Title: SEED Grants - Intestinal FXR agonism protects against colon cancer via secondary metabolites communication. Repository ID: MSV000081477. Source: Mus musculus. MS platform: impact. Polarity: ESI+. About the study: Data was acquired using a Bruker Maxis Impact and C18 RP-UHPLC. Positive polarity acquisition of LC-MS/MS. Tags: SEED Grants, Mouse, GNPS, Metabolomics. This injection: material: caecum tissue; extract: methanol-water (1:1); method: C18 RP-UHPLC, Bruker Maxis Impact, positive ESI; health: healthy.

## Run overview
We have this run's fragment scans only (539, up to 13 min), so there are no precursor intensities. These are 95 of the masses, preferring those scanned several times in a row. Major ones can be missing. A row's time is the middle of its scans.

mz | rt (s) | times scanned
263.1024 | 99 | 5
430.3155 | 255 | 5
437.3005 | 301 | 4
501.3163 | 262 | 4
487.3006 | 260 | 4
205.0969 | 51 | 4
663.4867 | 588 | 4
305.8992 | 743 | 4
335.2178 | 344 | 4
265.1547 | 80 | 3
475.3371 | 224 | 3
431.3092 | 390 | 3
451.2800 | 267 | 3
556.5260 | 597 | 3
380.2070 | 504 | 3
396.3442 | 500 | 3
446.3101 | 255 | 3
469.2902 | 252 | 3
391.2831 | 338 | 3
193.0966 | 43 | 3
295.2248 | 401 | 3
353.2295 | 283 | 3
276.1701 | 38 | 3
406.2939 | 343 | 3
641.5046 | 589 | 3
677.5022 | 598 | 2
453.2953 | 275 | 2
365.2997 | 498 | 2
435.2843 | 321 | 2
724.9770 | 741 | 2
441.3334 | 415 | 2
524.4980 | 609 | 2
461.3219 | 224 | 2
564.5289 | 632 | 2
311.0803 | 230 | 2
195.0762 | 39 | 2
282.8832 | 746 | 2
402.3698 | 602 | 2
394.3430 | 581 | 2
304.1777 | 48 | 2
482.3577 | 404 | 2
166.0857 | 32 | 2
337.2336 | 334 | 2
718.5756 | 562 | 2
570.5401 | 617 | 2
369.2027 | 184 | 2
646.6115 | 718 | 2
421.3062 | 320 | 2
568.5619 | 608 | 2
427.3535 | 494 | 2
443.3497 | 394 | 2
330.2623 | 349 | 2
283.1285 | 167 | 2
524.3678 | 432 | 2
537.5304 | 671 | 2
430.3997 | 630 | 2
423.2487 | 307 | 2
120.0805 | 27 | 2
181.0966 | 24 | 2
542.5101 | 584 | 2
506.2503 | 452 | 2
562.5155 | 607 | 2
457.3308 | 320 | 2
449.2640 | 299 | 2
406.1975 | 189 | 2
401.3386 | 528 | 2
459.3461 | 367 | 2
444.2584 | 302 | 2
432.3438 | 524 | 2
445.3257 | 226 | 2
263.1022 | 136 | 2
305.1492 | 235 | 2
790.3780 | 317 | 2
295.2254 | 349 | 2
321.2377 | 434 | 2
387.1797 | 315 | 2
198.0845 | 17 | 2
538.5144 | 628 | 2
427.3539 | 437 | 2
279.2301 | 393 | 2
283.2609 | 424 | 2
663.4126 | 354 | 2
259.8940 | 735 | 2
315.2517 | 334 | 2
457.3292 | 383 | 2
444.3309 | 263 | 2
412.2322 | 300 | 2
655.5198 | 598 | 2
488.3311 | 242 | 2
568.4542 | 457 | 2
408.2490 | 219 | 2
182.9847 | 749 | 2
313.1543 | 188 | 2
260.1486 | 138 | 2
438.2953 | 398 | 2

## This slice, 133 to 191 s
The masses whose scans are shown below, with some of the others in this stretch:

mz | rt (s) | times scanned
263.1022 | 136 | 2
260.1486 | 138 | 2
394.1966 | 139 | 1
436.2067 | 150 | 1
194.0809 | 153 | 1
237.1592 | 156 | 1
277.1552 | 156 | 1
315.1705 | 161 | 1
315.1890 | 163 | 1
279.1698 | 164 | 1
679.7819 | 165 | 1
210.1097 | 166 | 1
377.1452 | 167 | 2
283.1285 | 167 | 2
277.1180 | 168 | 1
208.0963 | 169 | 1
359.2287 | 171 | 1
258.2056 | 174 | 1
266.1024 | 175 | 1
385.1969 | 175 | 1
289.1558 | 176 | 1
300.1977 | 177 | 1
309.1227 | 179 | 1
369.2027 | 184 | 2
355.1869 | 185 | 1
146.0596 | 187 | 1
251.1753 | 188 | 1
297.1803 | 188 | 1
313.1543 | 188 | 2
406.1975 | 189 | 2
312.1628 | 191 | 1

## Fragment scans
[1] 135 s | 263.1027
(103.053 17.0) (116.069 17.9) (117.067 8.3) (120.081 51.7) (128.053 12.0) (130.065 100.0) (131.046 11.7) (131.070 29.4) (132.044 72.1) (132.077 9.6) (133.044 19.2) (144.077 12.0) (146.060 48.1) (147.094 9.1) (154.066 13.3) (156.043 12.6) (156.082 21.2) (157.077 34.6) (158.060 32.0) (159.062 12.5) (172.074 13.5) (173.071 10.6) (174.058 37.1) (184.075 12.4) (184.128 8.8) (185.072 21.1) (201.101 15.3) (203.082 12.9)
Precursor loses C2H4O2 to 203.082. Low-mass fragments fit 130.065 C9H8N+, 120.081 C8H10N+, 116.069 C5H10NO2+. Commonly read as 130.065 (indole methylene), 120.081 (phenylalanine immonium), though other structures fit.

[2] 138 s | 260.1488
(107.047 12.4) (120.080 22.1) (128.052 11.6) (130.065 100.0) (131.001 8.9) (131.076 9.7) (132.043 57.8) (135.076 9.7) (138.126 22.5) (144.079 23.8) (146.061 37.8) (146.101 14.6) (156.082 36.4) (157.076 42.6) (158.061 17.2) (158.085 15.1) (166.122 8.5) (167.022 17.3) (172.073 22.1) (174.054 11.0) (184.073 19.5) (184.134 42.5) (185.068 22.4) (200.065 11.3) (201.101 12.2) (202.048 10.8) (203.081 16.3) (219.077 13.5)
Low-mass fragments fit 130.065 C9H8N+. Commonly read as 130.065 (indole methylene), though other structures fit.

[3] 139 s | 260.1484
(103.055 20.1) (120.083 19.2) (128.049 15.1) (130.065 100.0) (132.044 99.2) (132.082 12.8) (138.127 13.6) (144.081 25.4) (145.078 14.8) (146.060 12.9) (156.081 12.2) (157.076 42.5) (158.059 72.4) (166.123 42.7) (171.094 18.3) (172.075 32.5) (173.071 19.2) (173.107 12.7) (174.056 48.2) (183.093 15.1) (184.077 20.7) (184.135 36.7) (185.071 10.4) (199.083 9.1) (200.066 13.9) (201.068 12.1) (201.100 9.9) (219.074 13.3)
Low-mass fragments fit 166.123 C10H16NO+, 156.081 C11H10N+, 144.081 C10H10N+, 138.127 C9H16N+, 130.065 C9H8N+, 128.049 C9H6N+, 103.055 C8H7+. Commonly read as 130.065 (indole methylene), though other structures fit.

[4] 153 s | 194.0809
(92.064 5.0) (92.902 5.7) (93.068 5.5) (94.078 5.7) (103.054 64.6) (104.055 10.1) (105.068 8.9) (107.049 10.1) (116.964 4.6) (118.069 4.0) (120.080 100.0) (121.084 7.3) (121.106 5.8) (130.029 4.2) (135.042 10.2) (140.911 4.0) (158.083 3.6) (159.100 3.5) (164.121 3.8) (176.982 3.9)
Tentatively N-Formyl-phenylalanine, O=CNC(Cc1ccccc1)C(=O)O (C10H11NO3, [M+H]+).
Possible structures for C10H11NO3 [M+H]+ (probability): 66% N-Formyl-phenylalanine, O=CNC(Cc1ccccc1)C(=O)O; 3% (2-formamido-1-phenylethyl) formate, O=CNCC(OC=O)c1ccccc1; 31% something else
Assigned peaks: 135.042 C8H7O2+ (loss of C2H5NO); 120.080 C8H10N+ (loss of C2H2O3); 107.049 C7H7O+ (loss of C3H5NO2); 105.068 C8H9+ (loss of C2H3NO3); 103.054 C8H7+ (loss of C2H5NO3); 93.068 C7H9+

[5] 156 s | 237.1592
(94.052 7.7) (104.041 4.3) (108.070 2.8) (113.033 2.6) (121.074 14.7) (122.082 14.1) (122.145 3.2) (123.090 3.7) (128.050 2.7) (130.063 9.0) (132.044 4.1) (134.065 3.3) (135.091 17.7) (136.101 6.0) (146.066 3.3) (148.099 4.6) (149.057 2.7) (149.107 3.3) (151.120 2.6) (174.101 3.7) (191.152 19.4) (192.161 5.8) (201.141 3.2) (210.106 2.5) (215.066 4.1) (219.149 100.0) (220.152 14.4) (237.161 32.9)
Tentative composition C13H21N2O2+.
Assigned peaks: 237.161 C13H21N2O2+ (precursor); 219.149 C13H19N2O+ (loss of H2O); 191.152 C12H19N2+ (loss of CH2O2); 135.091 C8H11N2+; 130.063 C9H8N+; 121.074 C7H9N2+

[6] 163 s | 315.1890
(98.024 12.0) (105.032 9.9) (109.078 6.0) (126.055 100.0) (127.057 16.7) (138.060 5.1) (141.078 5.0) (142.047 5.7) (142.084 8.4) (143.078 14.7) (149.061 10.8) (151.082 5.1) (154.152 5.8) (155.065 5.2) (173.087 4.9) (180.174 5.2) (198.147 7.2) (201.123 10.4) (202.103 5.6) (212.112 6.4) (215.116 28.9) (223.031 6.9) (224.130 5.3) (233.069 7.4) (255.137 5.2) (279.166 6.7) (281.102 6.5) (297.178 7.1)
Ranked ion formulas (unconfirmed): C15H27N2O5+, score 0.53. Top candidate: [M+H]+ of C15H26N2O5. Assuming C15H27N2O5+: assigned product ions: 297.178 C15H25N2O4+, 215.116 C13H15N2O+, 201.123 C9H17N2O3+, 198.147 C11H20NO2+, 180.174 C12H22N+, 155.065 C3H11N2O5+, 142.084 C7H12NO2+, 126.055 C6H8NO2+, 105.032 C7H5O+, 98.024 C4H4NO2+.

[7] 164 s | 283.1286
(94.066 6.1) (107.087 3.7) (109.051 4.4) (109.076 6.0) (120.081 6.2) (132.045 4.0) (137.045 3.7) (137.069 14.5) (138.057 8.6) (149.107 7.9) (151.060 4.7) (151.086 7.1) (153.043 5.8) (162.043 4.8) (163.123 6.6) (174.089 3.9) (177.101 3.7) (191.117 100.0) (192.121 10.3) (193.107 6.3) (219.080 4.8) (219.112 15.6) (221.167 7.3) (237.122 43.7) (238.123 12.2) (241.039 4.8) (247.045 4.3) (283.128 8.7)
Precursor loses CH2O2 to 237.122, CH2O2 + H2O to 219.112. Ranked ion formulas (unconfirmed): C13H19N2O5+, score 0.78. Top candidate: [M+H]+ of C13H18N2O5. Assuming C13H19N2O5+: assigned product ions: 237.122 C12H17N2O3+, 219.112 C12H15N2O2+, 191.117 C11H15N2O+, 163.123 C10H15N2+, 151.086 C8H11N2O+, 151.060 C5H11O5+, 149.107 C9H13N2+, 120.081 C8H10N+, 109.076 C6H9N2+.

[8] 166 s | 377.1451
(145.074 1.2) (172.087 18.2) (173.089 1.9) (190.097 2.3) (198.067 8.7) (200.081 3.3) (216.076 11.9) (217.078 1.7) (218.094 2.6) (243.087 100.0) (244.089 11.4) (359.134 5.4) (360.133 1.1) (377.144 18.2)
[M+H]+ of Riboflavin (C17H20N4O6); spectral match. Cc1cc2nc3c(=O)[nH]c(=O)nc-3n(CC(O)C(O)C(O)CO)c2cc1C.
Assigned peaks: 377.144 C17H21N4O6+ (precursor); 359.134 C17H19N4O5+ (loss of H2O); 200.081 C11H10N3O+; 172.087 C10H10N3+

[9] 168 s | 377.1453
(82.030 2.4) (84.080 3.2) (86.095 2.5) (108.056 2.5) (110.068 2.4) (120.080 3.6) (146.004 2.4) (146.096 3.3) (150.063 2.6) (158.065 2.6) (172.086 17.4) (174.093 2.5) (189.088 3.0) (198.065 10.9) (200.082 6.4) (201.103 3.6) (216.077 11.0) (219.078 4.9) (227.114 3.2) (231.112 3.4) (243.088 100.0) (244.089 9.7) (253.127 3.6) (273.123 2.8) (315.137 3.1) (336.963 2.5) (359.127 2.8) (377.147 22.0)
C17H20N4O6, seen as [M+H]+; assigned to Riboflavin, Cc1cc2nc3c(=O)[nH]c(=O)nc-3n(CC(O)C(O)C(O)CO)c2cc1C. Likely class: Pteridines and derivatives.
Possible structures for C17H20N4O6 [M+H]+ (probability): 90% Riboflavin, Cc1cc2nc3c(=O)[nH]c(=O)nc-3n(CC(O)C(O)C(O)CO)c2cc1C; 10% something else
Assigned peaks: 377.147 C17H21N4O6+ (precursor); 243.088 C12H11N4O2+; 198.065 C11H8N3O+; 172.086 C10H10N3+

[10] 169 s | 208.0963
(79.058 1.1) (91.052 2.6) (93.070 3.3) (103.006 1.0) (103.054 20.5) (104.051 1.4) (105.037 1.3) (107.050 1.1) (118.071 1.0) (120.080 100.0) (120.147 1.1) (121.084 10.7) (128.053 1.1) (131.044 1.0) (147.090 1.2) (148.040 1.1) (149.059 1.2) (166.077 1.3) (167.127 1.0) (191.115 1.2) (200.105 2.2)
Neutral formula C11H13NO3 ([M+H]+); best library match N-acetylphenylalanine, SMILES CC(=O)NC(Cc1ccccc1)C(=O)O. Stereochemistry is not determined. Compound class: Organic acids and derivatives > Carboxylic acids and derivatives.
Assigned peaks: 149.059 C9H9O2+ (loss of C2H5NO); 120.080 C8H10N+ phenylalanine immonium; 103.054 C8H7+; 93.070 C7H9+; 91.052 C7H7+ benzyl/tropylium

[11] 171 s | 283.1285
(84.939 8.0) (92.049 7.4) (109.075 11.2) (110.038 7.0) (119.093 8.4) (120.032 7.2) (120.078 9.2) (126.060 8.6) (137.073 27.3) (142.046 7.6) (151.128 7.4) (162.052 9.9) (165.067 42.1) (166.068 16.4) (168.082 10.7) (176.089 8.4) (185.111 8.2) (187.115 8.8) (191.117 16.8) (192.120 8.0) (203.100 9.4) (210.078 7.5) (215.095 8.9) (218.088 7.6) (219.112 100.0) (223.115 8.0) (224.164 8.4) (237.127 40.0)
Tentative composition C13H19N2O5+. This ion alone may not settle the call.

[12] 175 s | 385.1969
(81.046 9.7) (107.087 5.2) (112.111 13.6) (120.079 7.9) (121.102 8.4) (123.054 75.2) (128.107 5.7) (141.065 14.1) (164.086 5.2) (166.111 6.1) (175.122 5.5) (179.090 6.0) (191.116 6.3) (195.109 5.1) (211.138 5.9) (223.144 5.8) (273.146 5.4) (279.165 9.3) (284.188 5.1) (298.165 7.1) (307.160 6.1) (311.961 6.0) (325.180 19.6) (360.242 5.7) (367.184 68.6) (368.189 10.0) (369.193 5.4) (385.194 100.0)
Precursor loses H2O to 367.184. Low-mass fragments fit 128.107 C7H14NO+, 121.102 C9H13+, 112.111 C7H14N+.

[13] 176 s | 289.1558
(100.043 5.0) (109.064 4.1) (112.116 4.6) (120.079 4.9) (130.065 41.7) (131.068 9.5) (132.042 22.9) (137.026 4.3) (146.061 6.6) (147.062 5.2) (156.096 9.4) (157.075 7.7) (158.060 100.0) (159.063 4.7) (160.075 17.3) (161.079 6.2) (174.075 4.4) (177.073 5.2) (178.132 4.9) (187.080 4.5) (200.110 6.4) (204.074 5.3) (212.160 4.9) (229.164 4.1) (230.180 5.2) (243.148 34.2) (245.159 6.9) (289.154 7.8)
Likely formula C16H20N2O3 ([M+H]+, ion C16H21N2O3+). Likely class: Carboxylic acids and derivatives.
Possible structures for C16H20N2O3 [M+H]+ (probability): 18% CC(C)CC1NC(C(=O)O)CC12C(=O)Nc1ccccc12 (in silico); 82% something else
Assigned peaks: 289.154 C16H21N2O3+ (precursor); 243.148 C15H19N2O+ (loss of CH2O2); 160.075 C10H10NO+; 158.060 C10H8NO+; 157.075 C10H9N2+; 130.065 C9H8N+; 120.079 C8H10N+; 109.064 C7H9O+

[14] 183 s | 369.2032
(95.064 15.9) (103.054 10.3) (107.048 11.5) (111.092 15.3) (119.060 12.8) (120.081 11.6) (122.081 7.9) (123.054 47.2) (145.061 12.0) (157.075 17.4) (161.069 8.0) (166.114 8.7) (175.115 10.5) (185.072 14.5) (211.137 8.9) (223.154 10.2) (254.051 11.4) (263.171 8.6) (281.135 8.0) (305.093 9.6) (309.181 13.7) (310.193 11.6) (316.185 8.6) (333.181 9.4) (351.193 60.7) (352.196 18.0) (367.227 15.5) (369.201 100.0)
Precursor loses H2O to 351.193, 2 H2O to 333.181, C2H4O2 to 309.181. Low-mass fragments fit 122.081 C4H12NO3+, 111.092 C6H11N2+, 103.054 C8H7+.

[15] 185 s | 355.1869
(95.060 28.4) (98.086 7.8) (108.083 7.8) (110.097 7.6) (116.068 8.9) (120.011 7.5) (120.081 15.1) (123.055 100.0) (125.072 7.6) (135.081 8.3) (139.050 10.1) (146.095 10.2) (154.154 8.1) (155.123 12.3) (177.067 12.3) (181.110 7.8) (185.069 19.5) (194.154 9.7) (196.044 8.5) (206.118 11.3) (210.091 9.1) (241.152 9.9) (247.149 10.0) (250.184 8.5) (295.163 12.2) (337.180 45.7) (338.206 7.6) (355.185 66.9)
Precursor loses C2H4O2 to 295.163. Low-mass fragments fit 120.081 C8H10N+. Commonly read as 120.081 (phenylalanine immonium), though other structures fit.

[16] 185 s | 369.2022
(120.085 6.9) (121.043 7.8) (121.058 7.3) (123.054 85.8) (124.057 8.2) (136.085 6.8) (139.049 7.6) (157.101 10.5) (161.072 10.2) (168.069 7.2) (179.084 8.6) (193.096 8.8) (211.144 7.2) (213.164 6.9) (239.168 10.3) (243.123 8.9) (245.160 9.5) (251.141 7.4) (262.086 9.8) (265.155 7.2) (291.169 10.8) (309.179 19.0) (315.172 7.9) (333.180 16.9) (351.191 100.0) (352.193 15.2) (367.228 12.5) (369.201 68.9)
Precursor loses H2O to 351.191, 2 H2O to 333.180. Low-mass fragments fit 157.101 C12H13+.

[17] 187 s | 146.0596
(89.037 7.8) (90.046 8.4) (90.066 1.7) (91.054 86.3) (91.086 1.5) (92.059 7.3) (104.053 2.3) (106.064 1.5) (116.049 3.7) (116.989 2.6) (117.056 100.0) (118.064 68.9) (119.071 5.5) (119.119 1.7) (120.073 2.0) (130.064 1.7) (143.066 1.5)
Ion formula C9H8NO+; adduct and structure open.
Assigned peaks: 118.064 C8H8N+ (loss of CO); 91.054 C7H7+ (loss of C2HNO); 89.037 C7H5+ (loss of C2H3NO)

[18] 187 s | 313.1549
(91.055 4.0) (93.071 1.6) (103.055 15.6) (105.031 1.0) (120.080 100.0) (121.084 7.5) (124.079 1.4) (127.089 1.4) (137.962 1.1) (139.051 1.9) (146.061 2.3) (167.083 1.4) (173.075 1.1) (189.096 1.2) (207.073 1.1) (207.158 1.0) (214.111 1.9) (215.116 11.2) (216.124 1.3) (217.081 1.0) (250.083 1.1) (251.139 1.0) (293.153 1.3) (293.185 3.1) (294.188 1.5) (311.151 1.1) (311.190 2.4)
Likely Phe-Phe, NC(Cc1ccccc1)C(=O)NC(Cc1ccccc1)C(=O)O or a close isomer (C18H20N2O3, [M+H]+). Likely class: Carboxylic acids and derivatives.
Assigned peaks: 215.116 C13H15N2O+ (loss of C5H6O2); 120.080 C8H10N+; 103.055 C8H7+

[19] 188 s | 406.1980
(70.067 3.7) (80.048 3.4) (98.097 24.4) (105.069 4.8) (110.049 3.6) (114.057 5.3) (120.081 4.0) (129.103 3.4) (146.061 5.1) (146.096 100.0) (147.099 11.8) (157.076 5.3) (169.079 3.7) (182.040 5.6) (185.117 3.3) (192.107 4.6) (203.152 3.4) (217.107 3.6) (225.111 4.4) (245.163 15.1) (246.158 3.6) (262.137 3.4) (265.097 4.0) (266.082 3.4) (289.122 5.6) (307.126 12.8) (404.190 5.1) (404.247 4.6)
Likely formula C20H27N3O6 ([M+H]+, ion C20H28N3O6+). A better scan would help confirm this.
Possible structures for C20H27N3O6 [M+H]+ (probability): 34% Febarbamate, CCCCOCC(CN1C(=O)NC(=O)C(CC)(c2ccccc2)C1=O)OC(N)=O; 4% CC(C)(C)OC(=O)N1CC(c2ccccc2)CC1C(=O)NC(CC(N)=O)C(=O)O (in silico); 62% something else
Assigned peaks: 307.126 C15H19N2O5+ (loss of C5H9NO); 245.163 C15H21N2O+; 225.111 C12H17O4+; 182.040 C3H8N3O6+; 157.076 C10H9N2+; 146.096 C10H12N+; 146.061 C9H8NO+; 120.081 C8H10N+; 105.069 C8H9+; 98.097 C6H12N+

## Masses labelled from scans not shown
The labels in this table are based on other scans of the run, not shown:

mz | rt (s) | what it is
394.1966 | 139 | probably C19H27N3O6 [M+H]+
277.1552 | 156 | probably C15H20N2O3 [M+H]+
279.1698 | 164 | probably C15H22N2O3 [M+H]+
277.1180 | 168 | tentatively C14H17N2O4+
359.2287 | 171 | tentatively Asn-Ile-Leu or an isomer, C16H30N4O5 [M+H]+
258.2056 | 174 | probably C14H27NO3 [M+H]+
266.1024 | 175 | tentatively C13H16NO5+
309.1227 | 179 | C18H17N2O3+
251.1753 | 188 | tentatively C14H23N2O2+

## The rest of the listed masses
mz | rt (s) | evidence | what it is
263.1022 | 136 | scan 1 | not assigned
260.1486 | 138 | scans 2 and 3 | not assigned
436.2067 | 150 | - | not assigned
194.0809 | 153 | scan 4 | tentatively N-Formyl-phenylalanine, C10H11NO3 [M+H]+
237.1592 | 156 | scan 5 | tentatively C13H21N2O2+
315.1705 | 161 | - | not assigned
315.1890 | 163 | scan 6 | not assigned
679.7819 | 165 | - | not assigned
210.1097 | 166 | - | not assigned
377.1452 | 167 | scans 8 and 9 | putatively Riboflavin, C17H20N4O6 [M+H]+
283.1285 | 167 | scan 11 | tentatively C13H19N2O5+
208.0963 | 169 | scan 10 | putatively N-acetylphenylalanine, C11H13NO3 [M+H]+
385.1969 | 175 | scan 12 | not assigned
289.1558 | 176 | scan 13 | probably C16H20N2O3 [M+H]+
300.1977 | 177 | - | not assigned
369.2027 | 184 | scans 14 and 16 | not assigned
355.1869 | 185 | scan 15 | not assigned
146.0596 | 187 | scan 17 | C9H8NO+
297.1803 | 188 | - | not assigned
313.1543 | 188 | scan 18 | likely Phe-Phe or an isomer, C18H20N2O3 [M+H]+
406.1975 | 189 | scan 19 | probably C20H27N3O6 [M+H]+
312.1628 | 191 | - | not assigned